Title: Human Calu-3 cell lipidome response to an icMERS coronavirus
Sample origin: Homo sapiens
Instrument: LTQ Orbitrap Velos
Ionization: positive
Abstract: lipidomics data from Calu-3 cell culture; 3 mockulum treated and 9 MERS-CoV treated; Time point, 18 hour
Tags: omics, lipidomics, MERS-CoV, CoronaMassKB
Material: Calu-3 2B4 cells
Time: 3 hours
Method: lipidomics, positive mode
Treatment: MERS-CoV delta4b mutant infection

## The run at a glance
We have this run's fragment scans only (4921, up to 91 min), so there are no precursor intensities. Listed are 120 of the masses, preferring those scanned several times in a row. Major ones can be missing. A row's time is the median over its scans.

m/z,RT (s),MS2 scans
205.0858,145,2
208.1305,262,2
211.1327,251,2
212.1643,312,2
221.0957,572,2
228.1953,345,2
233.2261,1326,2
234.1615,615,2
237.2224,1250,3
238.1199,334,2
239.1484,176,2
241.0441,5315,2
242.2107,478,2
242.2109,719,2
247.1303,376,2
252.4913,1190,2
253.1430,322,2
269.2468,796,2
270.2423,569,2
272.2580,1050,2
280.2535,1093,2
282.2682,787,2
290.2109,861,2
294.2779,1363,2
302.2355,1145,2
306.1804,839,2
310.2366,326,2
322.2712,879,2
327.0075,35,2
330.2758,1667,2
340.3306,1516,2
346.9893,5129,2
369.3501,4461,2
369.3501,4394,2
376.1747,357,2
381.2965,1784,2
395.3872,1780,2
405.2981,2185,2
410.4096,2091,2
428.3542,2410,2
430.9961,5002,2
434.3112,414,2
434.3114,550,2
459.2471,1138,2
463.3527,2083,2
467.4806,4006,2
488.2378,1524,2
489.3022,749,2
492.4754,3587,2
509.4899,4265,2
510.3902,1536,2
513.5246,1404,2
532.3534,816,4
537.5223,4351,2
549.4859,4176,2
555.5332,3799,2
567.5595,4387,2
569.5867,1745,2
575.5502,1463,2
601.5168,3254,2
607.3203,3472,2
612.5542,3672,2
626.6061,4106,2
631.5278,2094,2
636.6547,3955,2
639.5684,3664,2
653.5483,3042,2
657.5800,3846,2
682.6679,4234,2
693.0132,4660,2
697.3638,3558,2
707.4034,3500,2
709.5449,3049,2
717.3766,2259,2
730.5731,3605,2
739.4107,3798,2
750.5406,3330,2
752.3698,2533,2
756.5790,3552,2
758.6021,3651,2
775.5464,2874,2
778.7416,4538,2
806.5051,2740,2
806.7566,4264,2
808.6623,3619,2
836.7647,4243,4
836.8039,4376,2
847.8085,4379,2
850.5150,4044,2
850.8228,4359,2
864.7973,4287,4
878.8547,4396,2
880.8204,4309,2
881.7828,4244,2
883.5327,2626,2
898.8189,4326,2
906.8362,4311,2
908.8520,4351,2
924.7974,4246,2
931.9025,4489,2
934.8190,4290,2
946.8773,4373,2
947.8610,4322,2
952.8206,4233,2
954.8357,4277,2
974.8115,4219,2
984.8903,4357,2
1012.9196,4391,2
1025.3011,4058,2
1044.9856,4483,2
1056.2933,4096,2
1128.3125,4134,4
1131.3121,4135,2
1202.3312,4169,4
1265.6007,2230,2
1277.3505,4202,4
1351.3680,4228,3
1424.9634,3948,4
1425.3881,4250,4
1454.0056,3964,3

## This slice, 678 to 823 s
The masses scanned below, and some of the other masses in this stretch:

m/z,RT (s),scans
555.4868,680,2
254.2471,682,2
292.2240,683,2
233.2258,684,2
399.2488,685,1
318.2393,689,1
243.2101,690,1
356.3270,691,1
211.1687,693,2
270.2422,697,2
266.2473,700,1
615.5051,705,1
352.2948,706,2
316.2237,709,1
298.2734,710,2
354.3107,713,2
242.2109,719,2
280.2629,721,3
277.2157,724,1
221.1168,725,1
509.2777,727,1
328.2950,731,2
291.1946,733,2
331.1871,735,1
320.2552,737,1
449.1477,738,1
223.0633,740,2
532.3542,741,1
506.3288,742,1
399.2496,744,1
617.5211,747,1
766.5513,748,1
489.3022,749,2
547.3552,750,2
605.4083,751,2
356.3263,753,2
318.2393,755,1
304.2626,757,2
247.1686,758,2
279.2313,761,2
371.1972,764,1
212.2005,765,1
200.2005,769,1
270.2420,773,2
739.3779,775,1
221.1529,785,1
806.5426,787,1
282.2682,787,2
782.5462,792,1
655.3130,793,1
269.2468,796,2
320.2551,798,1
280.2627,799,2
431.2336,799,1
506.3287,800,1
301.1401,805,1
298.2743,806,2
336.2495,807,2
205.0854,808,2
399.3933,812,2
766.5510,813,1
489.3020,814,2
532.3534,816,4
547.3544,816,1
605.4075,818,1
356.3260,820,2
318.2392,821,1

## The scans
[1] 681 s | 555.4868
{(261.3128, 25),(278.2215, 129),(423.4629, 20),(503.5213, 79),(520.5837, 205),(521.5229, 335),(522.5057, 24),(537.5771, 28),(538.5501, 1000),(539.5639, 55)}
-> Best ion formula, uncertain: C36H63N2O2+. A better scan would help confirm this. Some main peaks are unassigned, so the spectrum may be mixed.

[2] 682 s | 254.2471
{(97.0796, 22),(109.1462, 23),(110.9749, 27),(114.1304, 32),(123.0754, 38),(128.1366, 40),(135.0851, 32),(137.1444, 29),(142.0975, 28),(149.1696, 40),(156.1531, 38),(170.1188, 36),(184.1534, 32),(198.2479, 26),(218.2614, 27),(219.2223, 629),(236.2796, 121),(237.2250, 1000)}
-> Best ion formula, uncertain: C16H32NO+. Some main peaks are unassigned, so the spectrum may be mixed.

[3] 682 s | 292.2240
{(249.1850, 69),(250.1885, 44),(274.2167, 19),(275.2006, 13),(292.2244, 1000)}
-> Composition C16H31NNaO2+; not identified further. This ion alone may not settle the call.

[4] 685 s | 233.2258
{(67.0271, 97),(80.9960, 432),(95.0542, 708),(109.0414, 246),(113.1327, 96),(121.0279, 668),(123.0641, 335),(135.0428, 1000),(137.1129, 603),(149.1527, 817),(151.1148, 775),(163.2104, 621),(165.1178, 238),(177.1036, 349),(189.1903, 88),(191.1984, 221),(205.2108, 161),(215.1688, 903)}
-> Composition C17H29+; not identified further. A better scan would help confirm this. Some main peaks are unassigned, so the spectrum may be mixed.

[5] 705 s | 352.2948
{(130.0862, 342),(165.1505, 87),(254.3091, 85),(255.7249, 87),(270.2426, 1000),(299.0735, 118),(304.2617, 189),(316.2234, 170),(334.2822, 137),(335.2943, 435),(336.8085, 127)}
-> Best ion formula, uncertain: C20H38N3O2+. A better scan would help confirm this.
Fragment ions:
335.2943: C20H37N3O+•
270.2426: C16H32NO2+ (C4H6N2 lost)
130.0862: C6H12NO2+

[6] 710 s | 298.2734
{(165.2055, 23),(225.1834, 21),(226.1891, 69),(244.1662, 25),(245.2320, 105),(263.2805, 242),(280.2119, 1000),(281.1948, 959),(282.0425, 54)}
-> Best ion formula, uncertain: C18H36NO2+. Some main peaks are unassigned, so the spectrum may be mixed.

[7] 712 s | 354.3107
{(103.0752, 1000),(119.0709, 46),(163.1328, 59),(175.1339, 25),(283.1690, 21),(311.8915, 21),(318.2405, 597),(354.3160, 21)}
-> Likely siloxane background ion. A better scan would help confirm this.

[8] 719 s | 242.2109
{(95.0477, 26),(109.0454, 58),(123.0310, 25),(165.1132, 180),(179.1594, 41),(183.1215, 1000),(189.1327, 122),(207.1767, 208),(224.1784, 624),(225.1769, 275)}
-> Best ion formula, uncertain: C14H28NO2+. Some main peaks are unassigned, so the spectrum may be mixed.

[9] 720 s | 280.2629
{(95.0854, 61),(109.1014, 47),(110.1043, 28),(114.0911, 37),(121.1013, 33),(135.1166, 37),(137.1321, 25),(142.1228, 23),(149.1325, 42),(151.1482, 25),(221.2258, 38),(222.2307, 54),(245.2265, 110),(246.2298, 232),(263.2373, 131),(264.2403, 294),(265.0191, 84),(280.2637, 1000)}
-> Best ion formula, uncertain: C18H34NO+.

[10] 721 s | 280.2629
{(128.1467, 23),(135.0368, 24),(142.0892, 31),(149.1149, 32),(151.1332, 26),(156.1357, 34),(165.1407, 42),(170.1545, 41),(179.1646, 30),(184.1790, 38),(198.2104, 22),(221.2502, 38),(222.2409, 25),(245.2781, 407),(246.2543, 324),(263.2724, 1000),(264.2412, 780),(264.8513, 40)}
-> Composition C18H34NO+; not identified further. A better scan would help confirm this. Some main peaks are unassigned, so the spectrum may be mixed.

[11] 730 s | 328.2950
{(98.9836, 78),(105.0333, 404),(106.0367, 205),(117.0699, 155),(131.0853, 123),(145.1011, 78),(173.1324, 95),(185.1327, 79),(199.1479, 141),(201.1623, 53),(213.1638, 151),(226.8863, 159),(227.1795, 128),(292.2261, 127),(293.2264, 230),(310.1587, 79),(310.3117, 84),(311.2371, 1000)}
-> Best ion formula, uncertain: C18H38N3O2+. A better scan would help confirm this.

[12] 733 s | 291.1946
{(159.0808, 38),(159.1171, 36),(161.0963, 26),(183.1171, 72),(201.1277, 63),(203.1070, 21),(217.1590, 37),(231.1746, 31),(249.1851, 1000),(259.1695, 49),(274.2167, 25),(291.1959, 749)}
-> Composition C18H27O3+; not identified further.
Fragment ions:
291.1959: precursor
259.1695: C17H23O2+ (CH4O lost)
249.1851: C16H25O2+ (C2H2O lost)
201.1277: C14H17O+ (C4H10O2 lost)

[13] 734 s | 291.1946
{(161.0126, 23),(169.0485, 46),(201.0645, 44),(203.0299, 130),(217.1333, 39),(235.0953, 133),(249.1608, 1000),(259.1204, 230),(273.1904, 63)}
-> Composition C18H27O3+; not identified further. A better scan would help confirm this. Some main peaks are unassigned, so the spectrum may be mixed.

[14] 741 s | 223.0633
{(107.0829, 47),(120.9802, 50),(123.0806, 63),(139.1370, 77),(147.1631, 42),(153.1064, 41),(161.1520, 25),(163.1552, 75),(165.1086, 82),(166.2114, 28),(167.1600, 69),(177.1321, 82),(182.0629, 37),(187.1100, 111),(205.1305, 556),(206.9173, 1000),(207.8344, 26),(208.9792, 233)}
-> Likely siloxane background ion. A better scan would help confirm this.

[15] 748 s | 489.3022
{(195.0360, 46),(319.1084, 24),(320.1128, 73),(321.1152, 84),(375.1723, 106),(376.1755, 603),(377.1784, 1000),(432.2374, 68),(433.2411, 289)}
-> Best ion formula, uncertain: C29H44O4P+. What was isolated is the M+2 isotope of that ion.

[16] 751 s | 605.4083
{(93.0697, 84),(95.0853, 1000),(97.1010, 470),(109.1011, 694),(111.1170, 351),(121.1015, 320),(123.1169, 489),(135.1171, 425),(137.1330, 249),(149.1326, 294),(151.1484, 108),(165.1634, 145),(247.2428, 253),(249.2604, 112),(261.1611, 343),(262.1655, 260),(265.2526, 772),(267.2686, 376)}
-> By mass alone: 165.1634 C12H21+, 151.1484 C11H19+, 149.1326 C11H17+, 137.1330 C10H17+, 135.1171 C10H15+, 123.1169 C9H15+, 121.1015 C9H13+, 111.1170 C8H15+, 109.1011 C8H13+, 97.1010 C7H13+, 95.0853 C7H11+, 93.0697 C7H9+. Ranked ion formulas (unconfirmed): C41H53N2O2+ 0.14.

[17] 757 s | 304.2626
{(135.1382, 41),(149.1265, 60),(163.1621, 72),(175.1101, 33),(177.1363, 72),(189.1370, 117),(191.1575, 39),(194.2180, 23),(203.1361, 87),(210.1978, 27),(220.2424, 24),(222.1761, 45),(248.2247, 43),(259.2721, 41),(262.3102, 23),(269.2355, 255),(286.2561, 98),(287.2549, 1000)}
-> Best ion formula, uncertain: C20H34NO+. Some main peaks are unassigned, so the spectrum may be mixed.

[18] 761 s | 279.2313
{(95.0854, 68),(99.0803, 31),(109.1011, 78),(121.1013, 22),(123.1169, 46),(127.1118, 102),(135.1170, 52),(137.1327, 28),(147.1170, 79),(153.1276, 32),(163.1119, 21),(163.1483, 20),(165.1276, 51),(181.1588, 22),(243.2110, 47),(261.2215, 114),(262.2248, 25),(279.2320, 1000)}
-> Composition C18H31O2+; not identified further.
Fragment ions:
279.2320: precursor
261.2215: C18H29O+ (H2O lost)
243.2110: C18H27+ (2 H2O lost)
181.1588: C12H21O+ (C6H10O lost)
165.1276: C11H17O+
163.1483: C12H19+
163.1119: C11H15O+
153.1276: C10H17O+
147.1170: C11H15+
137.1327: C10H17+
135.1170: C10H15+
127.1118: C8H15O+
123.1169: C9H15+
121.1013: C9H13+
109.1011: C8H13+
99.0803: C6H11O+
95.0854: C7H11+

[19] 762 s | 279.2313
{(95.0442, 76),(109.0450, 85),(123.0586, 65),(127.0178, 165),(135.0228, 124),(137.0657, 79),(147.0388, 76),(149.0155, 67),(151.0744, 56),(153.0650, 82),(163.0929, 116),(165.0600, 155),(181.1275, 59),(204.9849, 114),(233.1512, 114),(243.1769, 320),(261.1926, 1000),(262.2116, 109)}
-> Composition C18H31O2+; not identified further. A better scan would help confirm this. Some main peaks are unassigned, so the spectrum may be mixed.

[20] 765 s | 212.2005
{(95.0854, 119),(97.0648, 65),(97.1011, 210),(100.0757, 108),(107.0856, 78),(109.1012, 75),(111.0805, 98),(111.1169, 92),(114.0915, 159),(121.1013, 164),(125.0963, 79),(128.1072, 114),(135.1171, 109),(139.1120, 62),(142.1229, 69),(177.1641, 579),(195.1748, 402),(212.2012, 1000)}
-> Composition C13H26NO+; not identified further.
Fragment ions:
212.2012: precursor
195.1748: C13H23O+ (NH3 lost)
177.1641: C13H21+ (H2O + NH3 lost)
142.1229: C8H16NO+ (C5H10 lost)
139.1120: C9H15O+ (C4H11N lost)
135.1171: C10H15+
128.1072: C7H14NO+ (C6H12 lost)
125.0963: C8H13O+ (C5H13N lost)
114.0915: C6H12NO+ (C7H14 lost)
111.1169: C8H15+
111.0805: C7H11O+
109.1012: C8H13+
107.0856: C8H11+
100.0757: C5H10NO+
97.1011: C7H13+
97.0648: C6H9O+
95.0854: C7H11+

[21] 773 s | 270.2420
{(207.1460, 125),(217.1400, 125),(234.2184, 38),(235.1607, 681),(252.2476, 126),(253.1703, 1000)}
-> Composition C16H32NO2+; not identified further. A better scan would help confirm this. Some main peaks are unassigned, so the spectrum may be mixed.

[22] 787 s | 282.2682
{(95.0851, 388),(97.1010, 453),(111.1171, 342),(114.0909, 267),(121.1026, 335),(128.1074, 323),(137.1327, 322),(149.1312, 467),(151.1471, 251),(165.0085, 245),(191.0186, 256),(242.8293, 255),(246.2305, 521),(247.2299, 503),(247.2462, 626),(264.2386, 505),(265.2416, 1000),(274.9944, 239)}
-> Losses from the precursor: NH3 to 265.2416.

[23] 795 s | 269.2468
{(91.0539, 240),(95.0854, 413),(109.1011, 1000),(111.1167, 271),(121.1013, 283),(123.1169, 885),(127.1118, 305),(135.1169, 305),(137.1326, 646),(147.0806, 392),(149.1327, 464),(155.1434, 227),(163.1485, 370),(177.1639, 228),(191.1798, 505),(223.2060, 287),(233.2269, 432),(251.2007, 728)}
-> C17H33O2+; most likely C17H32O2 as [M+H]+. No structure assigned.
Fragment ions:
233.2269: C17H29+ (2 H2O lost)
223.2060: C15H27O+ (C2H6O lost)
191.1798: C14H23+
155.1434: C10H19O+
137.1326: C10H17+
135.1169: C10H15+
127.1118: C8H15O+
123.1169: C9H15+
121.1013: C9H13+
111.1167: C8H15+
109.1011: C8H13+
95.0854: C7H11+
91.0539: C7H7+

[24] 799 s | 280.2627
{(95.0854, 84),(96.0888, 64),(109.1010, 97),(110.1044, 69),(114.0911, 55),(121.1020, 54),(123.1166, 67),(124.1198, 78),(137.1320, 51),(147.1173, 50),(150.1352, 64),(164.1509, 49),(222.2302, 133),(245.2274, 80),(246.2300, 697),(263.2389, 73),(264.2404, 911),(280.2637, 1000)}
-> Composition C18H34NO+; not identified further. A better scan would help confirm this. Some main peaks are unassigned, so the spectrum may be mixed.

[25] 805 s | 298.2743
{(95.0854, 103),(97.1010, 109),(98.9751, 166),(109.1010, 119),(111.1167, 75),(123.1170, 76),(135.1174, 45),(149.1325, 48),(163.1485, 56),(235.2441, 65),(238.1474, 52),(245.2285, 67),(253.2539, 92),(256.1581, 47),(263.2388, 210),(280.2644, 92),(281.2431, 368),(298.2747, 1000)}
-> Best ion formula, uncertain: C18H36NO2+.
Fragment ions:
298.2747: precursor
280.2644: C18H34NO+ (H2O lost)
253.2539: C17H33O+ (CH3NO lost)
163.1485: C12H19+
149.1325: C11H17+
135.1174: C10H15+
123.1170: C9H15+
111.1167: C8H15+
109.1010: C8H13+
97.1010: C7H13+
95.0854: C7H11+

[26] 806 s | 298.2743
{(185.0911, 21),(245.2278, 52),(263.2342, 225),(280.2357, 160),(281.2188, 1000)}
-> Best ion formula, uncertain: C18H36NO2+. Some main peaks are unassigned, so the spectrum may be mixed.

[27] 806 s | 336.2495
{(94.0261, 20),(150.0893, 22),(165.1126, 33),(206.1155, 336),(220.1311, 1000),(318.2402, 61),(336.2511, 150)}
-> Best ion formula, uncertain: C18H35NNaO3+. This ion alone may not settle the call.
Fragment ions:
336.2511: precursor
318.2402: C18H33NNaO2+ (H2O lost)
220.1311: C11H19NNaO2+
206.1155: C10H17NNaO2+

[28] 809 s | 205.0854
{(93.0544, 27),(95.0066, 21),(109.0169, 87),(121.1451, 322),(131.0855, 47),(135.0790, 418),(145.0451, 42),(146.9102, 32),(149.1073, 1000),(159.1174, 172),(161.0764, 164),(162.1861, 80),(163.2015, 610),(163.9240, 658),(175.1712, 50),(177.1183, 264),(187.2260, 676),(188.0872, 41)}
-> Composition C12H13O3+; not identified further. A better scan would help confirm this. Some main peaks are unassigned, so the spectrum may be mixed.

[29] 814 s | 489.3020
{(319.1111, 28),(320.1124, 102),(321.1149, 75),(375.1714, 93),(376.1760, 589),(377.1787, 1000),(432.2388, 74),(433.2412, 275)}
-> Best ion formula, uncertain: C29H44O4P+. What was isolated is the M+2 isotope of that ion.

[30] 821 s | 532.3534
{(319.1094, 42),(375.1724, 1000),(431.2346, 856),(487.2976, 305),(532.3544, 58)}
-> Losses from the precursor: C2H7N to 487.2976. Ranked ion formulas (unconfirmed): C31H51NO4P+ 0.41.

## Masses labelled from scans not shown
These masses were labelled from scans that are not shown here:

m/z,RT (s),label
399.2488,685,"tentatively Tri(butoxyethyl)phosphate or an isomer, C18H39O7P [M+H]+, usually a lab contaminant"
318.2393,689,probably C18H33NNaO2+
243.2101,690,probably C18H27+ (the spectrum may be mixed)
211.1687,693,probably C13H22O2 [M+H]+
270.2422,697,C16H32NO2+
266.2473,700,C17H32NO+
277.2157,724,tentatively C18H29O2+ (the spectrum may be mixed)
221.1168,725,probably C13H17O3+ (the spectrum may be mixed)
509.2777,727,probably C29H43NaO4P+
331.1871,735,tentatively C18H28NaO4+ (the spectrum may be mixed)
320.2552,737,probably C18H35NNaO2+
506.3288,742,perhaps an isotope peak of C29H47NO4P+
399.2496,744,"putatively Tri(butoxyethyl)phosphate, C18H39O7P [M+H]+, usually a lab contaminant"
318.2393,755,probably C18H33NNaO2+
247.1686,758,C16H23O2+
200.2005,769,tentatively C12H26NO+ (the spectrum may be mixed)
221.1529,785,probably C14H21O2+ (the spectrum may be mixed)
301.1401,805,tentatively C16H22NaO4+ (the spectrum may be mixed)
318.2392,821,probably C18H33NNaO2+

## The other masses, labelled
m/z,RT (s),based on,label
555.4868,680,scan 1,tentatively C36H63N2O2+ (the spectrum may be mixed)
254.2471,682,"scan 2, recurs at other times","tentatively C16H32NO+ (the spectrum may be mixed) (perhaps background, or a peak's tail)"
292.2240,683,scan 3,probably C16H31NNaO2+
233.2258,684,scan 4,probably C17H29+ (the spectrum may be mixed)
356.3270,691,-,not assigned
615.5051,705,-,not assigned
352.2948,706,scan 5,tentatively C20H38N3O2+
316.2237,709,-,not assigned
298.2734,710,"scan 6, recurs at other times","tentatively C18H36NO2+ (the spectrum may be mixed) (perhaps background, or a peak's tail)"
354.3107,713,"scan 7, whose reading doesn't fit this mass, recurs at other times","not assigned (perhaps background, or a peak's tail)"
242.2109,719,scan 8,tentatively C14H28NO2+ (the spectrum may be mixed)
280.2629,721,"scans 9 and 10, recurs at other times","tentatively C18H34NO+ (perhaps background, or a peak's tail)"
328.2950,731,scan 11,tentatively C18H38N3O2+
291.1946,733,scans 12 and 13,C18H27O3+
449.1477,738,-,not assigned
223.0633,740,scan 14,probably a siloxane background ion
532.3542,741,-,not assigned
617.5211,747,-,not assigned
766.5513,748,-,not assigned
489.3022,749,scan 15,perhaps an isotope peak of C29H44O4P+
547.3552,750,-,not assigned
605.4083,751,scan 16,not assigned
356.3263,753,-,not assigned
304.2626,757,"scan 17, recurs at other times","tentatively C20H34NO+ (the spectrum may be mixed) (perhaps background, or a peak's tail)"
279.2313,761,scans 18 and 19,C18H31O2+
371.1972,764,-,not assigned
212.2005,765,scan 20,C13H26NO+
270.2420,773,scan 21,probably C16H32NO2+ (the spectrum may be mixed)
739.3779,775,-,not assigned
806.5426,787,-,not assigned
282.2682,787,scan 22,not assigned
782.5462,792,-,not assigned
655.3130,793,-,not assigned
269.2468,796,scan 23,probably C17H32O2 [M+H]+
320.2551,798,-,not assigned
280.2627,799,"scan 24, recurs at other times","probably C18H34NO+ (the spectrum may be mixed) (perhaps background, or a peak's tail)"
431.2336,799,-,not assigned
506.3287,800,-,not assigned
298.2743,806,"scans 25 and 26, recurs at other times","tentatively C18H36NO2+ (perhaps background, or a peak's tail)"
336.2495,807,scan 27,tentatively C18H35NNaO3+
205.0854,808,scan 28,probably C12H13O3+ (the spectrum may be mixed)
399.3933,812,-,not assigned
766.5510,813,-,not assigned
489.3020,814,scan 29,perhaps an isotope peak of C29H44O4P+
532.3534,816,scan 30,not assigned
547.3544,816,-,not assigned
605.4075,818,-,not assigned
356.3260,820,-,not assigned